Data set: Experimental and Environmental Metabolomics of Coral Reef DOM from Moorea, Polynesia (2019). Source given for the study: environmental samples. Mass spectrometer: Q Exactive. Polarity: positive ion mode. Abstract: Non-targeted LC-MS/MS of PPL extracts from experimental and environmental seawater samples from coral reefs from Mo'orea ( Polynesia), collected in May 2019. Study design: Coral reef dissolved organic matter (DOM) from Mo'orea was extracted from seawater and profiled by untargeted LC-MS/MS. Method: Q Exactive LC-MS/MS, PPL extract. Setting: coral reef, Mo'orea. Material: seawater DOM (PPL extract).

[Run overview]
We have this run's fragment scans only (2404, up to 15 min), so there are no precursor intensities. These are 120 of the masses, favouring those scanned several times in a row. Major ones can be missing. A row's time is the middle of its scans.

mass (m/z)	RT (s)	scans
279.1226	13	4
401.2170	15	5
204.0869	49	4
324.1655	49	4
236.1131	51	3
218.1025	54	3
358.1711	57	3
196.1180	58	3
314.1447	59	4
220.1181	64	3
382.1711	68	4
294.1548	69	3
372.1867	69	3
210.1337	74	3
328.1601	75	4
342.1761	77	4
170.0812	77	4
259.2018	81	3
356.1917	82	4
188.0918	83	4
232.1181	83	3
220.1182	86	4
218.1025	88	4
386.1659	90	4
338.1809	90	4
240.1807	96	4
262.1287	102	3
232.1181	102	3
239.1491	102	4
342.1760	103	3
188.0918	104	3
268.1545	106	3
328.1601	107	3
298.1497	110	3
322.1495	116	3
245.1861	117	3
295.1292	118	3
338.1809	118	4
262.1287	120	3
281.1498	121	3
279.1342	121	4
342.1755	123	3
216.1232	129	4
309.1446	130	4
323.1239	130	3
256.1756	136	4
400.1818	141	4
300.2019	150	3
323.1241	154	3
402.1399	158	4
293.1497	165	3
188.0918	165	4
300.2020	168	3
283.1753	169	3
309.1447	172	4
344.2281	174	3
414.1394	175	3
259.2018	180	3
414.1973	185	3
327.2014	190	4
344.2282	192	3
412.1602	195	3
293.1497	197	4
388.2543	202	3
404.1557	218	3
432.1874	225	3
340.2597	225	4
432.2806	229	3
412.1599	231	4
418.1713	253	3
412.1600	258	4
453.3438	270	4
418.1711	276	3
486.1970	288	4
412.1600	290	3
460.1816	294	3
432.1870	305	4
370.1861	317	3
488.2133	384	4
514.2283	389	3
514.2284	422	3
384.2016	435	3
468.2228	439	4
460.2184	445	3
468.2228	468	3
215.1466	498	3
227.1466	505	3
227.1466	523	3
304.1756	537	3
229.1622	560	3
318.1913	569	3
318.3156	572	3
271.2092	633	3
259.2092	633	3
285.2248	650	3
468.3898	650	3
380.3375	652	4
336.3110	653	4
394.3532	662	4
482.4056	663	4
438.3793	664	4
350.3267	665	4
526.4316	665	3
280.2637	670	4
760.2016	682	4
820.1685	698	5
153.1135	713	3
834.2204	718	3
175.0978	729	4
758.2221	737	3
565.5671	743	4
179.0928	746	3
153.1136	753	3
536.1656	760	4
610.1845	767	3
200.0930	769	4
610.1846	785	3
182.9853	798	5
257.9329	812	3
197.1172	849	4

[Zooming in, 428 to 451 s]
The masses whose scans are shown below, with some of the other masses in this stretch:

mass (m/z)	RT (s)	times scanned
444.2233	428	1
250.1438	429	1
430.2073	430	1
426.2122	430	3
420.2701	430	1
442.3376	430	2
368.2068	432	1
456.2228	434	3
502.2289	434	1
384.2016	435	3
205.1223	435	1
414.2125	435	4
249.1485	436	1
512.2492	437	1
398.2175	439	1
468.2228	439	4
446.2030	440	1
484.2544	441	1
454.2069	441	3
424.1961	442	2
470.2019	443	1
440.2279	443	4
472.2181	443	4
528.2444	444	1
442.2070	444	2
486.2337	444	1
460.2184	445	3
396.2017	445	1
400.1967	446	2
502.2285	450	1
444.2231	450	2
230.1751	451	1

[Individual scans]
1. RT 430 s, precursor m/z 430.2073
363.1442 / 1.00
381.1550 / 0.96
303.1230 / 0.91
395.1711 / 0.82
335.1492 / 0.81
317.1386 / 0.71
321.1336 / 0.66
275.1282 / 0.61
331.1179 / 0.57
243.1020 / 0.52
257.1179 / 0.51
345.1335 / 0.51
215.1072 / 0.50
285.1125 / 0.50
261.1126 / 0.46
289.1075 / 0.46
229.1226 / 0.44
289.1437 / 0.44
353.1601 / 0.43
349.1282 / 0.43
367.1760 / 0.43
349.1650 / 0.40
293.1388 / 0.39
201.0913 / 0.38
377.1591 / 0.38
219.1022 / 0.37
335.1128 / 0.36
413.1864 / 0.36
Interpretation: Ion C20H32NO9+, likely [M+NH4]+ of C20H28O9; structure open. Estimated probability 0.98.
Assigned peaks: 201.0913 C13H13O2+ | 215.1072 C14H15O2+ | 219.1022 C13H15O3+ | 229.1226 C15H17O2+ | 285.1125 C17H17O4+ | 289.1437 C17H21O4+ | 293.1388 C16H21O5+ loss of C4H11NO4 | 303.1230 C17H19O5+ | 317.1386 C18H21O5+ | 321.1336 C17H21O6+ | 331.1179 C18H19O6+ | 335.1128 C17H19O7+ | 335.1492 C18H23O6+ | 345.1335 C19H21O6+ | 349.1282 C18H21O7+ | 349.1650 C19H25O6+ | 353.1601 C18H25O7+ loss of C2H7NO2 | 363.1442 C19H23O7+ | 367.1760 C19H27O7+ loss of CH5NO2 | 377.1591 C20H25O7+ loss of 2 H2O + NH3 | 381.1550 C19H25O8+ | 395.1711 C20H27O8+ loss of H2O + NH3

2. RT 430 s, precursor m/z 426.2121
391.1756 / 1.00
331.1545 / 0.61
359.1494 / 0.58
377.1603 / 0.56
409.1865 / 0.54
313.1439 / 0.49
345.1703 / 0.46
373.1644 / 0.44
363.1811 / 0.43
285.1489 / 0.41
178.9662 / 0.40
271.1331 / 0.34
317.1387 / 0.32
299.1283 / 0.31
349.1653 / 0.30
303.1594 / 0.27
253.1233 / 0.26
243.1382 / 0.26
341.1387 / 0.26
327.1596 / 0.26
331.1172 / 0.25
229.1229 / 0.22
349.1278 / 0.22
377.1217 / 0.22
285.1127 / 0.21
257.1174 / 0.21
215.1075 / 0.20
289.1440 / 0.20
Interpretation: Ion C21H32NO8+, likely [M+NH4]+ of C21H28O8; structure open. Estimated probability 0.98.
Assigned peaks: 215.1075 C14H15O2+ | 229.1229 C15H17O2+ loss of C6H15NO6 | 243.1382 C16H19O2+ loss of C5H13NO6 | 285.1489 C18H21O3+ | 289.1440 C17H21O4+ loss of C4H11NO4 | 299.1283 C18H19O4+ | 303.1594 C18H23O4+ loss of C3H9NO4 | 313.1439 C19H21O4+ | 317.1387 C18H21O5+ | 327.1596 C20H23O4+ | 331.1172 C18H19O6+ | 331.1545 C19H23O5+ | 341.1387 C20H21O5+ | 345.1703 C20H25O5+ | 349.1278 C18H21O7+ | 349.1653 C19H25O6+ loss of C2H7NO2 | 359.1494 C20H23O6+ | 363.1811 C20H27O6+ loss of CH5NO2 | 373.1644 C21H25O6+ loss of 2 H2O + NH3 | 377.1603 C20H25O7+ | 391.1756 C21H27O7+ loss of H2O + NH3 | 409.1865 C21H29O8+ loss of NH3

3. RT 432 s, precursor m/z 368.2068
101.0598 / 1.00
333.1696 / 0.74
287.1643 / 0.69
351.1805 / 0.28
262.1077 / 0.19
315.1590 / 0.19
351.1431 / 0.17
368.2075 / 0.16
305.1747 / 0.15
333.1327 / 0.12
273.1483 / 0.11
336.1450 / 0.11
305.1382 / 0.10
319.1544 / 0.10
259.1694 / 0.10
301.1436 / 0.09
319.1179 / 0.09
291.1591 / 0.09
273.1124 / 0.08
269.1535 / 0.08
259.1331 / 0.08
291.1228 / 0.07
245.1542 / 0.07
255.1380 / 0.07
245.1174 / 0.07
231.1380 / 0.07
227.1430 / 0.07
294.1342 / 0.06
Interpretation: Ion C19H30NO6+, likely [M+NH4]+ of C19H26O6; structure open. Estimated probability 0.97.
Assigned peaks: 101.0598 C5H9O2+ | 227.1430 C16H19O+ | 231.1380 C15H19O2+ loss of C4H11NO4 | 245.1542 C16H21O2+ loss of C3H9NO4 | 255.1380 C17H19O2+ | 259.1331 C16H19O3+ | 259.1694 C17H23O2+ loss of C2H7NO4 | 269.1535 C18H21O2+ | 273.1124 C16H17O4+ | 273.1483 C17H21O3+ | 287.1643 C18H23O3+ | 291.1228 C16H19O5+ | 291.1591 C17H23O4+ loss of C2H7NO2 | 294.1342 C15H20NO5+ loss of C4H10O | 301.1436 C18H21O4+ | 305.1382 C17H21O5+ | 305.1747 C18H25O4+ loss of CH5NO2 | 315.1590 C19H23O4+ loss of 2 H2O + NH3 | 319.1544 C18H23O5+ | 333.1696 C19H25O5+ loss of H2O + NH3 | 351.1805 C19H27O6+ loss of NH3 | 368.2075 C19H30NO6+ (precursor)

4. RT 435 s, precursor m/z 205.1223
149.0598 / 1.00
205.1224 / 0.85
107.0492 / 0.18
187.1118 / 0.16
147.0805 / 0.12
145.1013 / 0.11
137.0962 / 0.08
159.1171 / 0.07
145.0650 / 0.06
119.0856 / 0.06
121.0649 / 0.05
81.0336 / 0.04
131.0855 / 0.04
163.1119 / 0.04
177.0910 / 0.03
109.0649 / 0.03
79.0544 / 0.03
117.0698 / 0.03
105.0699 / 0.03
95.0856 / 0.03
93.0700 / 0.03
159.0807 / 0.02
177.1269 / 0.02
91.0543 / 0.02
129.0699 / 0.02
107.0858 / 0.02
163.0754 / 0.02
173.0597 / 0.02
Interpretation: Composition C13H17O2+; not identified further. Estimated probability 1.00.
Assigned peaks: 81.0336 C5H5O+ loss of C8H12O | 107.0492 C7H7O+ loss of C6H10O | 119.0856 C9H11+ loss of C4H6O2 | 121.0649 C8H9O+ loss of C5H8O | 131.0855 C10H11+ loss of C3H6O2 | 137.0962 C9H13O+ loss of C4H4O | 145.0650 C10H9O+ loss of C3H8O | 145.1013 C11H13+ loss of C2H4O2 | 147.0805 C10H11O+ loss of C3H6O | 149.0598 C9H9O2+ loss of C4H8 | 159.1171 C12H15+ loss of CH2O2 | 187.1118 C13H15O+ loss of H2O | 205.1224 C13H17O2+ (precursor)

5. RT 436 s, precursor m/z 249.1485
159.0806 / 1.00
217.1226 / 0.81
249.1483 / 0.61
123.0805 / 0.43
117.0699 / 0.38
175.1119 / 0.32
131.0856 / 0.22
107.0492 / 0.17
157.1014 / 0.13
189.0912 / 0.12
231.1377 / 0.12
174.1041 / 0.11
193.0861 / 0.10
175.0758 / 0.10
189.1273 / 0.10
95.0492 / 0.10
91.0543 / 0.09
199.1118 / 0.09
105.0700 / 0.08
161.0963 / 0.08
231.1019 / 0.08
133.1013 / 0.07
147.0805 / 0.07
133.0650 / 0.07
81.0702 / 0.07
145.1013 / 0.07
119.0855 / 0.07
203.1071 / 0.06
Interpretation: Composition C15H21O3+; not identified further. Estimated probability 1.00.
Assigned peaks: 81.0702 C6H9+ loss of C9H12O3 | 91.0543 C7H7+ loss of C8H14O3 | 95.0492 C6H7O+ loss of C9H14O2 | 105.0700 C8H9+ loss of C7H12O3 | 107.0492 C7H7O+ loss of C8H14O2 | 117.0699 C9H9+ loss of C6H12O3 | 119.0855 C9H11+ loss of C6H10O3 | 123.0805 C8H11O+ loss of C7H10O2 | 131.0856 C10H11+ loss of C5H10O3 | 133.0650 C9H9O+ loss of C6H12O2 | 133.1013 C10H13+ loss of C5H8O3 | 145.1013 C11H13+ loss of C4H8O3 | 147.0805 C10H11O+ loss of C5H10O2 | 157.1014 C12H13+ loss of C3H8O3 | 159.0806 C11H11O+ loss of C4H10O2 | 161.0963 C11H13O+ loss of C4H8O2 | 174.1041 C12H14O+• | 175.0758 C11H11O2+ loss of C4H10O | 175.1119 C12H15O+ loss of C3H6O2 | 189.0912 C12H13O2+ loss of C3H8O | 189.1273 C13H17O+ loss of C2H4O2 | 193.0861 C11H13O3+ loss of C4H8 | 199.1118 C14H15O+ | 203.1071 C13H15O2+ loss of C2H6O | 217.1226 C14H17O2+ loss of CH4O | 231.1377 C15H19O2+ loss of H2O | 249.1483 C15H21O3+ (precursor)

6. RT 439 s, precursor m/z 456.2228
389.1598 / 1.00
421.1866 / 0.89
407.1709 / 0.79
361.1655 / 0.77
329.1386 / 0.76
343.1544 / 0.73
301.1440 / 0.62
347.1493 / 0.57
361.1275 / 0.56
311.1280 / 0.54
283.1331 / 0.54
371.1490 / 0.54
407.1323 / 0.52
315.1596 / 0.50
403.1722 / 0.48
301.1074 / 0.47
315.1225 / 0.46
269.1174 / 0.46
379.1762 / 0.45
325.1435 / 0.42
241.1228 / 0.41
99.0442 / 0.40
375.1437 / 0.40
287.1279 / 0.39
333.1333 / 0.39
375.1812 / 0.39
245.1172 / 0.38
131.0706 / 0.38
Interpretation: Composition C22H34NO9+; not identified further. Estimated probability 1.00.
Assigned peaks: 99.0442 C5H7O2+ | 131.0706 C6H11O3+ | 241.1228 C16H17O2+ | 245.1172 C15H17O3+ | 311.1280 C19H19O4+ | 315.1596 C19H23O4+ | 325.1435 C20H21O4+ | 329.1386 C19H21O5+ | 343.1544 C20H23O5+ | 347.1493 C19H23O6+ | 361.1275 C19H21O7+ | 361.1655 C20H25O6+ | 371.1490 C21H23O6+ | 375.1437 C20H23O7+ | 375.1812 C21H27O6+ | 379.1762 C20H27O7+ loss of C2H7NO2 | 389.1598 C21H25O7+ | 407.1709 C21H27O8+ | 421.1866 C22H29O8+ loss of H2O + NH3

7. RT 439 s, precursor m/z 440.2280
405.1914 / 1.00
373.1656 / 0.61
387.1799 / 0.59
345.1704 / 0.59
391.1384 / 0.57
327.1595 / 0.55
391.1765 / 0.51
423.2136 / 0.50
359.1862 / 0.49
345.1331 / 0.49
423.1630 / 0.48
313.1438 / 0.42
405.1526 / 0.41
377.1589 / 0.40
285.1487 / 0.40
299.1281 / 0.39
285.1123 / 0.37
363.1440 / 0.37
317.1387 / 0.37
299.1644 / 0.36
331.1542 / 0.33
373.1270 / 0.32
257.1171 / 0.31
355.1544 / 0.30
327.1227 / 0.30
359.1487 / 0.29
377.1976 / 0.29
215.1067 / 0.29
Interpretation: Ion C22H34NO8+, likely [M+NH4]+ of C22H30O8; structure open. Estimated probability 0.95.
Assigned peaks: 215.1067 C14H15O2+ | 299.1644 C19H23O3+ | 313.1438 C19H21O4+ | 327.1227 C19H19O5+ | 327.1595 C20H23O4+ | 331.1542 C19H23O5+ | 345.1331 C19H21O6+ | 345.1704 C20H25O5+ | 355.1544 C21H23O5+ | 359.1487 C20H23O6+ | 359.1862 C21H27O5+ | 363.1440 C19H23O7+ | 373.1656 C21H25O6+ | 377.1589 C20H25O7+ | 387.1799 C22H27O6+ loss of 2 H2O + NH3 | 391.1765 C21H27O7+ | 405.1914 C22H29O7+ loss of H2O + NH3

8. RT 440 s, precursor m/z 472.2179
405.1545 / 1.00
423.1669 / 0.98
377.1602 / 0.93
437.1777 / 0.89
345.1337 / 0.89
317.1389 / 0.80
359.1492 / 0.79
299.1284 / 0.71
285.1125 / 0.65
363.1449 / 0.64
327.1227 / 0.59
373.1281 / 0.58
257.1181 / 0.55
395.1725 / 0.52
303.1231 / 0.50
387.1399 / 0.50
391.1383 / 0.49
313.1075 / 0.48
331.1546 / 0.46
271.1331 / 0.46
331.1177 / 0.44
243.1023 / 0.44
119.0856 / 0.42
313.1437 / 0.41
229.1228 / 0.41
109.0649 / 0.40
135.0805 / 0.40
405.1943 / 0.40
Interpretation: Ion C22H34NO10+, likely [M+NH4]+ of C22H30O10; structure open. Estimated probability 0.94.
Assigned peaks: 109.0649 C7H9O+ | 119.0856 C9H11+ | 135.0805 C9H11O+ | 229.1228 C15H17O2+ | 243.1023 C15H15O3+ | 257.1181 C16H17O3+ | 313.1437 C19H21O4+ | 327.1227 C19H19O5+ | 331.1546 C19H23O5+ | 345.1337 C19H21O6+ | 359.1492 C20H23O6+ | 363.1449 C19H23O7+ | 373.1281 C20H21O7+ | 377.1602 C20H25O7+ | 391.1383 C20H23O8+ | 405.1545 C21H25O8+

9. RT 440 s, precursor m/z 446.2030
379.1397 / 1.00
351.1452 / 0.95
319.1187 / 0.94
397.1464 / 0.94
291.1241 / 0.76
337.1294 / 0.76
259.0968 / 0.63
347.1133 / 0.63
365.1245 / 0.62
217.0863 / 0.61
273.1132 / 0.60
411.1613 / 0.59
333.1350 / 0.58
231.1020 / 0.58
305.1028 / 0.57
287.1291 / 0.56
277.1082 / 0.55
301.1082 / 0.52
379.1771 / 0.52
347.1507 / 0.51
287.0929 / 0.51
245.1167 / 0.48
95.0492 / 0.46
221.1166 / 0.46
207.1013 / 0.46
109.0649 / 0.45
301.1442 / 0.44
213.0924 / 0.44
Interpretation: Ion C20H32NO10+, likely [M+NH4]+ of C20H28O10; structure open. Estimated probability 0.94.
Assigned peaks: 95.0492 C6H7O+ | 109.0649 C7H9O+ | 207.1013 C12H15O3+ | 217.0863 C13H13O3+ | 221.1166 C13H17O3+ | 231.1020 C14H15O3+ | 245.1167 C15H17O3+ | 287.1291 C17H19O4+ | 301.1082 C17H17O5+ | 301.1442 C18H21O4+ | 319.1187 C17H19O6+ | 337.1294 C17H21O7+ | 347.1133 C18H19O7+ | 351.1452 C18H23O7+ | 365.1245 C18H21O8+ | 379.1397 C19H23O8+

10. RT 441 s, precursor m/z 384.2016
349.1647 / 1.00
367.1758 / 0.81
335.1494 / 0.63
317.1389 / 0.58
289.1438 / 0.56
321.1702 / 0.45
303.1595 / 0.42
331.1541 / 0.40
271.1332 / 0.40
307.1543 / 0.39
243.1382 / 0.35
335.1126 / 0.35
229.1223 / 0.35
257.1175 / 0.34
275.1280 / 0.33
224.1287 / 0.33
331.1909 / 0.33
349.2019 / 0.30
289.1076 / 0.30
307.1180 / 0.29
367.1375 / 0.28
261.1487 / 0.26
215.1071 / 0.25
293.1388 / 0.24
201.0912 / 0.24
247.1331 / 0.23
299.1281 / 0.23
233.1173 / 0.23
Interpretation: Composition C19H30NO7+; not identified further. Estimated probability 1.00.
Assigned peaks: 201.0912 C13H13O2+ | 224.1287 C12H18NO3+ loss of C7H12O4 | 233.1173 C14H17O3+ loss of C5H13NO4 | 243.1382 C16H19O2+ | 247.1331 C15H19O3+ loss of C4H11NO4 | 257.1175 C16H17O3+ | 261.1487 C16H21O3+ loss of C3H9NO4 | 271.1332 C17H19O3+ | 275.1280 C16H19O4+ | 289.1076 C16H17O5+ | 289.1438 C17H21O4+ | 293.1388 C16H21O5+ loss of C3H9NO2 | 299.1281 C18H19O4+ | 303.1595 C18H23O4+ | 307.1180 C16H19O6+ | 307.1543 C17H23O5+ loss of C2H7NO2 | 317.1389 C18H21O5+ | 321.1702 C18H25O5+ loss of CH5NO2 | 331.1541 C19H23O5+ loss of 2 H2O + NH3 | 335.1494 C18H23O6+ | 349.1647 C19H25O6+ loss of H2O + NH3 | 367.1758 C19H27O7+ loss of NH3

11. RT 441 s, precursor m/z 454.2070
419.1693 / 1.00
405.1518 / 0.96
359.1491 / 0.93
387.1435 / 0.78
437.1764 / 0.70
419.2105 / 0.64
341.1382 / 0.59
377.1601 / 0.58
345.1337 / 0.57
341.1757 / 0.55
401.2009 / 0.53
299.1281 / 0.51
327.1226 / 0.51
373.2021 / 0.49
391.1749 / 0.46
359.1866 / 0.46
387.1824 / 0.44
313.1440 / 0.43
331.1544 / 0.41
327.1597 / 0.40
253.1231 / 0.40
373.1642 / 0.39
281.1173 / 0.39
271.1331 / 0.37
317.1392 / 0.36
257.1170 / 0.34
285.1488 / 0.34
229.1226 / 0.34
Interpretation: Ion C22H32NO9+, likely [M+NH4]+ of C22H28O9; structure open. Estimated probability 0.97.
Assigned peaks: 229.1226 C15H17O2+ | 257.1170 C16H17O3+ loss of C6H15NO6 | 271.1331 C17H19O3+ loss of C5H13NO6 | 285.1488 C18H21O3+ loss of C4H11NO6 | 313.1440 C19H21O4+ | 317.1392 C18H21O5+ loss of C4H11NO4 | 327.1226 C19H19O5+ | 327.1597 C20H23O4+ | 331.1544 C19H23O5+ loss of C3H9NO4 | 341.1382 C20H21O5+ | 341.1757 C21H25O4+ | 345.1337 C19H21O6+ | 359.1491 C20H23O6+ | 359.1866 C21H27O5+ loss of CH5NO4 | 373.1642 C21H25O6+ | 377.1601 C20H25O7+ loss of C2H7NO2 | 387.1435 C21H23O7+ | 391.1749 C21H27O7+ loss of CH5NO2 | 419.1693 C22H27O8+ loss of H2O + NH3

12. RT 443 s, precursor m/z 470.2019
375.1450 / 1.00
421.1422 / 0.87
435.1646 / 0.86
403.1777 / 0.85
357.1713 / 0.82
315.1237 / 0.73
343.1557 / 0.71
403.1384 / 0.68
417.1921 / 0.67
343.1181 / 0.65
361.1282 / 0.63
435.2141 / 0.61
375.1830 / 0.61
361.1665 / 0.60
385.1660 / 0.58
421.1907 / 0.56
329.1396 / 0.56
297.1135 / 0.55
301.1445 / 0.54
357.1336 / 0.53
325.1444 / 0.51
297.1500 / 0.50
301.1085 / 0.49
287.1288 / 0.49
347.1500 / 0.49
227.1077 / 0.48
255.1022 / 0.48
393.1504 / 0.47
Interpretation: Ion C22H32NO10+, likely [M+NH4]+ of C22H28O10; structure open. Estimated probability 0.91.
Assigned peaks: 227.1077 C15H15O2+ | 255.1022 C16H15O3+ | 287.1288 C17H19O4+ loss of C5H13NO6 | 301.1445 C18H21O4+ loss of C4H11NO6 | 325.1444 C20H21O4+ | 329.1396 C19H21O5+ | 343.1181 C19H19O6+ | 347.1500 C19H23O6+ loss of C3H9NO4 | 357.1336 C20H21O6+ | 361.1282 C19H21O7+ | 375.1450 C20H23O7+ | 403.1384 C21H23O8+ | 435.1646 C22H27O9+ loss of H2O + NH3

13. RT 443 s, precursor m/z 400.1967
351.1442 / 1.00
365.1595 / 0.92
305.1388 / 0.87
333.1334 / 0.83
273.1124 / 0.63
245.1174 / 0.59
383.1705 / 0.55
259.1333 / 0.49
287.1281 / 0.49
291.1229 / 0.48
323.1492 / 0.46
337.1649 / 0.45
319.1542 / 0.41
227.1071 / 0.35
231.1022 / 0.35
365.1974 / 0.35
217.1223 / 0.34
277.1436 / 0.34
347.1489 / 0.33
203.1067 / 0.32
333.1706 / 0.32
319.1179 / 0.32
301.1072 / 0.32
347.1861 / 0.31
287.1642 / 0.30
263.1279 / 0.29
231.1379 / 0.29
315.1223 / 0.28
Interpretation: Ion C19H30NO8+, likely [M+NH4]+ of C19H26O8; structure open. Estimated probability 0.99.
Assigned peaks: 203.1067 C13H15O2+ loss of C6H15NO6 | 217.1223 C14H17O2+ loss of C5H13NO6 | 231.1379 C15H19O2+ loss of C4H11NO6 | 259.1333 C16H19O3+ | 263.1279 C15H19O4+ loss of C4H11NO4 | 273.1124 C16H17O4+ | 277.1436 C16H21O4+ loss of C3H9NO4 | 287.1281 C17H19O4+ | 287.1642 C18H23O3+ | 291.1229 C16H19O5+ | 301.1072 C17H17O5+ | 305.1388 C17H21O5+ | 315.1223 C18H19O5+ | 319.1179 C17H19O6+ | 319.1542 C18H23O5+ | 323.1492 C17H23O6+ loss of C2H7NO2 | 333.1334 C18H21O6+ | 337.1649 C18H25O6+ loss of CH5NO2 | 347.1489 C19H23O6+ loss of 2 H2O + NH3 | 351.1442 C18H23O7+ | 365.1595 C19H25O7+ loss of H2O + NH3 | 383.1705 C19H27O8+ loss of NH3

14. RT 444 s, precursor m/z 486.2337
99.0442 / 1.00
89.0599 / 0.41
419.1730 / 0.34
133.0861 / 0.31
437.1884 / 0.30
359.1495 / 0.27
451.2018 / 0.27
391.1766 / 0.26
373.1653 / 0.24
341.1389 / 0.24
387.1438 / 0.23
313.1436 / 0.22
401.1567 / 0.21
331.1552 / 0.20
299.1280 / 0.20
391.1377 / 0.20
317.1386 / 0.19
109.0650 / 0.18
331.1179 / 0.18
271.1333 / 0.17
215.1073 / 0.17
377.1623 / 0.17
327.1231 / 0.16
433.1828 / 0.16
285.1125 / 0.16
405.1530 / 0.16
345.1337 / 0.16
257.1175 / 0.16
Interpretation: Ion C23H36NO10+, likely [M+NH4]+ of C23H32O10; structure open. Estimated probability 0.95.
Assigned peaks: 89.0599 C4H9O2+ | 99.0442 C5H7O2+ | 109.0650 C7H9O+ | 133.0861 C6H13O3+ | 215.1073 C14H15O2+ | 257.1175 C16H17O3+ | 341.1389 C20H21O5+ | 359.1495 C20H23O6+ | 373.1653 C21H25O6+ | 387.1438 C21H23O7+ | 391.1766 C21H27O7+

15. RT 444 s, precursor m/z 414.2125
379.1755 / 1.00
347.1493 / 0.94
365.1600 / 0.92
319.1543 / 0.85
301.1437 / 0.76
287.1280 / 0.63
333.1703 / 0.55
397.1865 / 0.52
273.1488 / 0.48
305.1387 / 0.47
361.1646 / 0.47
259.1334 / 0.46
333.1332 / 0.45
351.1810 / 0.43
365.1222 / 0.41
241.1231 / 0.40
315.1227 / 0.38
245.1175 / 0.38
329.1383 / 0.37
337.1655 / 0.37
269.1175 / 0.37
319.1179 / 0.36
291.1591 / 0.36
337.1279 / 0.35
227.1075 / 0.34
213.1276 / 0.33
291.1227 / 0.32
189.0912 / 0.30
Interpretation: Ion C20H32NO8+, likely [M+NH4]+ of C20H28O8; structure open. Estimated probability 0.99.
Assigned peaks: 189.0912 C12H13O2+ | 213.1276 C15H17O+ | 227.1075 C15H15O2+ | 269.1175 C17H17O3+ | 273.1488 C17H21O3+ | 287.1280 C17H19O4+ | 291.1591 C17H23O4+ loss of C3H9NO4 | 301.1437 C18H21O4+ | 305.1387 C17H21O5+ | 315.1227 C18H19O5+ | 319.1179 C17H19O6+ | 319.1543 C18H23O5+ | 329.1383 C19H21O5+ | 333.1332 C18H21O6+ | 333.1703 C19H25O5+ | 337.1279 C17H21O7+ | 337.1655 C18H25O6+ loss of C2H7NO2 | 347.1493 C19H23O6+ | 351.1810 C19H27O6+ loss of CH5NO2 | 361.1646 C20H25O6+ loss of 2 H2O + NH3 | 365.1600 C19H25O7+ | 379.1755 C20H27O7+ loss of H2O + NH3 | 397.1865 C20H29O8+ loss of NH3

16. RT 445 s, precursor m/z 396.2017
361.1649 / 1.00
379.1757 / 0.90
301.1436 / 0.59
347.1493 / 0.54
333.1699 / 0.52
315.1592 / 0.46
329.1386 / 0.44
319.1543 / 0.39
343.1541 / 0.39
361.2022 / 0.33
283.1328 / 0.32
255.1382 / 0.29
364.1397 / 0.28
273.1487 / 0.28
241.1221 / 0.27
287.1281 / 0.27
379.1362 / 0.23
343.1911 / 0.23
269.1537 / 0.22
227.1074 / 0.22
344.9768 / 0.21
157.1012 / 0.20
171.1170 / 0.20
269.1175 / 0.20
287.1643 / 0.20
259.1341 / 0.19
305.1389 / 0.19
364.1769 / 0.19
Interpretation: Ion C20H30NO7+, likely [M+NH4]+ of C20H26O7; structure open. Estimated probability 0.99.
Assigned peaks: 157.1012 C12H13+ | 171.1170 C13H15+ | 255.1382 C17H19O2+ | 259.1341 C16H19O3+ loss of C4H11NO4 | 269.1175 C17H17O3+ | 269.1537 C18H21O2+ | 273.1487 C17H21O3+ loss of C3H9NO4 | 283.1328 C18H19O3+ | 287.1281 C17H19O4+ | 287.1643 C18H23O3+ loss of C2H7NO4 | 301.1436 C18H21O4+ | 305.1389 C17H21O5+ loss of C3H9NO2 | 315.1592 C19H23O4+ | 319.1543 C18H23O5+ loss of C2H7NO2 | 329.1386 C19H21O5+ | 333.1699 C19H25O5+ loss of CH5NO2 | 343.1541 C20H23O5+ loss of 2 H2O + NH3 | 347.1493 C19H23O6+ | 361.1649 C20H25O6+ loss of H2O + NH3 | 364.1769 C19H26NO6+ loss of CH4O | 379.1757 C20H27O7+ loss of NH3

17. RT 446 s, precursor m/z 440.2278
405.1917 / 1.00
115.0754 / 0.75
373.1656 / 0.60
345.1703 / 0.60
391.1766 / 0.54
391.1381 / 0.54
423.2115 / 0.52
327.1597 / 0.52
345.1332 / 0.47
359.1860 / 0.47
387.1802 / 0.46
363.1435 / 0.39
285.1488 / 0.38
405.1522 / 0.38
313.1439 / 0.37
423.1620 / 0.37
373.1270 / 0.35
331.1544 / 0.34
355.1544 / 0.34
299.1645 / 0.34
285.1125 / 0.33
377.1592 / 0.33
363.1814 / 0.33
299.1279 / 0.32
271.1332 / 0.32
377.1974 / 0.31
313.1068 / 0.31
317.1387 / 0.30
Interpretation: Ion C22H34NO8+, likely [M+NH4]+ of C22H30O8; structure open. Estimated probability 0.97.
Assigned peaks: 115.0754 C6H11O2+ | 299.1645 C19H23O3+ | 313.1439 C19H21O4+ | 327.1597 C20H23O4+ | 331.1544 C19H23O5+ | 345.1332 C19H21O6+ | 345.1703 C20H25O5+ | 355.1544 C21H23O5+ | 359.1860 C21H27O5+ | 363.1435 C19H23O7+ | 363.1814 C20H27O6+ loss of C2H7NO2 | 373.1656 C21H25O6+ | 377.1592 C20H25O7+ | 377.1974 C21H29O6+ loss of CH5NO2 | 387.1802 C22H27O6+ loss of 2 H2O + NH3 | 391.1766 C21H27O7+ | 405.1917 C22H29O7+ loss of H2O + NH3

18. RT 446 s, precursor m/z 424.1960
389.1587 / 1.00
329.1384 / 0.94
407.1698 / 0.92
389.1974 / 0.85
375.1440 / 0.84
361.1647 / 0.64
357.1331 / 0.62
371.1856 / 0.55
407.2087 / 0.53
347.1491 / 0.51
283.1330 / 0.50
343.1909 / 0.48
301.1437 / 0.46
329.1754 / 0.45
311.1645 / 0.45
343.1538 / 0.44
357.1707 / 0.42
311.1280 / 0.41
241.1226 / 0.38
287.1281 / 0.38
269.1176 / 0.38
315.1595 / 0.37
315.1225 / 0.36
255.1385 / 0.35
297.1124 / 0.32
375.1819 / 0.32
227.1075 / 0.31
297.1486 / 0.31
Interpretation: Ion C21H30NO8+, likely [M+NH4]+ of C21H26O8; structure open. Estimated probability 0.92.
Assigned peaks: 227.1075 C15H15O2+ loss of C6H15NO6 | 241.1226 C16H17O2+ loss of C5H13NO6 | 255.1385 C17H19O2+ loss of C4H11NO6 | 283.1330 C18H19O3+ | 287.1281 C17H19O4+ loss of C4H11NO4 | 297.1124 C18H17O4+ | 297.1486 C19H21O3+ | 301.1437 C18H21O4+ loss of C3H9NO4 | 311.1280 C19H19O4+ | 311.1645 C20H23O3+ | 315.1225 C18H19O5+ | 315.1595 C19H23O4+ loss of C2H7NO4 | 329.1384 C19H21O5+ | 329.1754 C20H25O4+ loss of CH5NO4 | 343.1538 C20H23O5+ | 347.1491 C19H23O6+ loss of C2H7NO2 | 357.1331 C20H21O6+ | 361.1647 C20H25O6+ loss of CH5NO2 | 375.1440 C20H23O7+ | 389.1587 C21H25O7+ loss of H2O + NH3 | 407.1698 C21H27O8+ loss of NH3

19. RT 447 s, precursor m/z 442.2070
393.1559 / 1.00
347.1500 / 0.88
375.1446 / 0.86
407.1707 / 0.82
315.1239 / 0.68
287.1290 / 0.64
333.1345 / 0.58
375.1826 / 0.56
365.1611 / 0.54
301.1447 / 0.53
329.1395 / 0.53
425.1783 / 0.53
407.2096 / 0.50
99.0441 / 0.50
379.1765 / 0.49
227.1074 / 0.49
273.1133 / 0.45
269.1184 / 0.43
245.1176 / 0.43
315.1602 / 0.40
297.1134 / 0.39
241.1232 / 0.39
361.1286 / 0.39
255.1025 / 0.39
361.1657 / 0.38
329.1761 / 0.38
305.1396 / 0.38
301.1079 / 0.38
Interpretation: Ion C21H32NO9+, likely [M+NH4]+ of C21H28O9; structure open. Estimated probability 0.97.
Assigned peaks: 99.0441 C5H7O2+ | 227.1074 C15H15O2+ | 241.1232 C16H17O2+ | 245.1176 C15H17O3+ loss of C6H15NO6 | 297.1134 C18H17O4+ | 301.1447 C18H21O4+ | 305.1396 C17H21O5+ loss of C4H11NO4 | 315.1239 C18H19O5+ | 315.1602 C19H23O4+ | 329.1395 C19H21O5+ | 329.1761 C20H25O4+ | 333.1345 C18H21O6+ | 347.1500 C19H23O6+ | 361.1286 C19H21O7+ | 361.1657 C20H25O6+ | 365.1611 C19H25O7+ loss of C2H7NO2 | 375.1446 C20H23O7+ | 379.1765 C20H27O7+ loss of CH5NO2 | 393.1559 C20H25O8+ | 407.1707 C21H27O8+ loss of H2O + NH3

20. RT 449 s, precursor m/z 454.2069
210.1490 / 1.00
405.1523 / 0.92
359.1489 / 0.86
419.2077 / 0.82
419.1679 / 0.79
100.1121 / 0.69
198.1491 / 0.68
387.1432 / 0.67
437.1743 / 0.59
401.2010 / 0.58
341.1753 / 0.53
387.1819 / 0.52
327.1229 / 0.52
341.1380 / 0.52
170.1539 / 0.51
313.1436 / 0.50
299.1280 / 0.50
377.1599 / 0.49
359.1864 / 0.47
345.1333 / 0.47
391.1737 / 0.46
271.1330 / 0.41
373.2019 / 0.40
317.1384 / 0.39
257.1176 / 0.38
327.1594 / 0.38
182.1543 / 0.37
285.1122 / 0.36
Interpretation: Composition C22H32NO9+; not identified further. Estimated probability 0.91.
Assigned peaks: 170.1539 C10H20NO+ | 182.1543 C11H20NO+ | 198.1491 C11H20NO2+ | 210.1490 C12H20NO2+ | 257.1176 C16H17O3+ loss of C6H15NO6 | 271.1330 C17H19O3+ loss of C5H13NO6 | 313.1436 C19H21O4+ | 317.1384 C18H21O5+ loss of C4H11NO4 | 327.1229 C19H19O5+ | 327.1594 C20H23O4+ | 341.1380 C20H21O5+ | 341.1753 C21H25O4+ | 345.1333 C19H21O6+ | 359.1489 C20H23O6+ | 359.1864 C21H27O5+ loss of CH5NO4 | 377.1599 C20H25O7+ loss of C2H7NO2 | 387.1432 C21H23O7+

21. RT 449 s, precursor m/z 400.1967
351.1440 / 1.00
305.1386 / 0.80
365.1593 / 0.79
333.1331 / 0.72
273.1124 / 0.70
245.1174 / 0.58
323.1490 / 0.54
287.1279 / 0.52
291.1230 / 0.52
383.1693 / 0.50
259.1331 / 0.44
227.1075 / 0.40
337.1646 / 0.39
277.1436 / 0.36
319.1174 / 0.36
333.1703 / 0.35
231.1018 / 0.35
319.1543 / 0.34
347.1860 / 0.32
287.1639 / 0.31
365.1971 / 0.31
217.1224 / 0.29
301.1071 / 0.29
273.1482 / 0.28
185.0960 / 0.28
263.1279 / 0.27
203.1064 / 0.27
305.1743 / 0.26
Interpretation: Ion C19H30NO8+, likely [M+NH4]+ of C19H26O8; structure open. Estimated probability 0.99.
Assigned peaks: 185.0960 C13H13O+ | 203.1064 C13H15O2+ loss of C6H15NO6 | 217.1224 C14H17O2+ loss of C5H13NO6 | 259.1331 C16H19O3+ | 263.1279 C15H19O4+ loss of C4H11NO4 | 273.1124 C16H17O4+ | 273.1482 C17H21O3+ | 277.1436 C16H21O4+ loss of C3H9NO4 | 287.1279 C17H19O4+ | 287.1639 C18H23O3+ | 291.1230 C16H19O5+ | 301.1071 C17H17O5+ | 305.1386 C17H21O5+ | 305.1743 C18H25O4+ loss of CH5NO4 | 319.1174 C17H19O6+ | 319.1543 C18H23O5+ | 323.1490 C17H23O6+ loss of C2H7NO2 | 333.1331 C18H21O6+ | 337.1646 C18H25O6+ loss of CH5NO2 | 351.1440 C18H23O7+ | 365.1593 C19H25O7+ loss of H2O + NH3 | 383.1693 C19H27O8+ loss of NH3

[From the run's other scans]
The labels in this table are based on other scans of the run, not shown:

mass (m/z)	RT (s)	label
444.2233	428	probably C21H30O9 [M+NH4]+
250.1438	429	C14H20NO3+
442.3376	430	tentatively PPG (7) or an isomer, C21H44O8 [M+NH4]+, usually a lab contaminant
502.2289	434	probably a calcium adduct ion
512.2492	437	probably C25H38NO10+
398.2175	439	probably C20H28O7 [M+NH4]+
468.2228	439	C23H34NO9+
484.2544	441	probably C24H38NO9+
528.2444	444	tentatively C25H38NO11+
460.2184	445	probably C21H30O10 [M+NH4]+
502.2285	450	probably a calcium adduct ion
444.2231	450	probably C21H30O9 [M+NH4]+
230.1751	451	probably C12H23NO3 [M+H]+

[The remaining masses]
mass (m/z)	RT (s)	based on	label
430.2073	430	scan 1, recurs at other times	probably C20H28O9 [M+NH4]+ (perhaps background, or a peak's tail)
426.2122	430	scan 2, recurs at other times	probably C21H28O8 [M+NH4]+ (perhaps background, or a peak's tail)
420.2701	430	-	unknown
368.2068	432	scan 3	probably C19H26O6 [M+NH4]+
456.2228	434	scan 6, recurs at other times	C22H34NO9+ (perhaps background, or a peak's tail)
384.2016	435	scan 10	C19H30NO7+
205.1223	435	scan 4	C13H17O2+
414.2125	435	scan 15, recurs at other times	probably C20H28O8 [M+NH4]+ (perhaps background, or a peak's tail)
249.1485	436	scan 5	C15H21O3+
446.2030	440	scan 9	probably C20H28O10 [M+NH4]+
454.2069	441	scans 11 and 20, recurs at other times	probably C22H28O9 [M+NH4]+ (perhaps background, or a peak's tail)
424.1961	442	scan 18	probably C21H26O8 [M+NH4]+
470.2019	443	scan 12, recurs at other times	probably C22H28O10 [M+NH4]+ (perhaps background, or a peak's tail)
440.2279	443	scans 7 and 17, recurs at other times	probably C22H30O8 [M+NH4]+ (perhaps background, or a peak's tail)
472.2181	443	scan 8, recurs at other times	probably C22H30O10 [M+NH4]+ (perhaps background, or a peak's tail)
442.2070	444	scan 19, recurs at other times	probably C21H28O9 [M+NH4]+ (perhaps background, or a peak's tail)
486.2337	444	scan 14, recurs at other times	probably C23H32O10 [M+NH4]+ (perhaps background, or a peak's tail)
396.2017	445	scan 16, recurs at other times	probably C20H26O7 [M+NH4]+ (perhaps background, or a peak's tail)
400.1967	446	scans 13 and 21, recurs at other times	probably C19H26O8 [M+NH4]+ (perhaps background, or a peak's tail)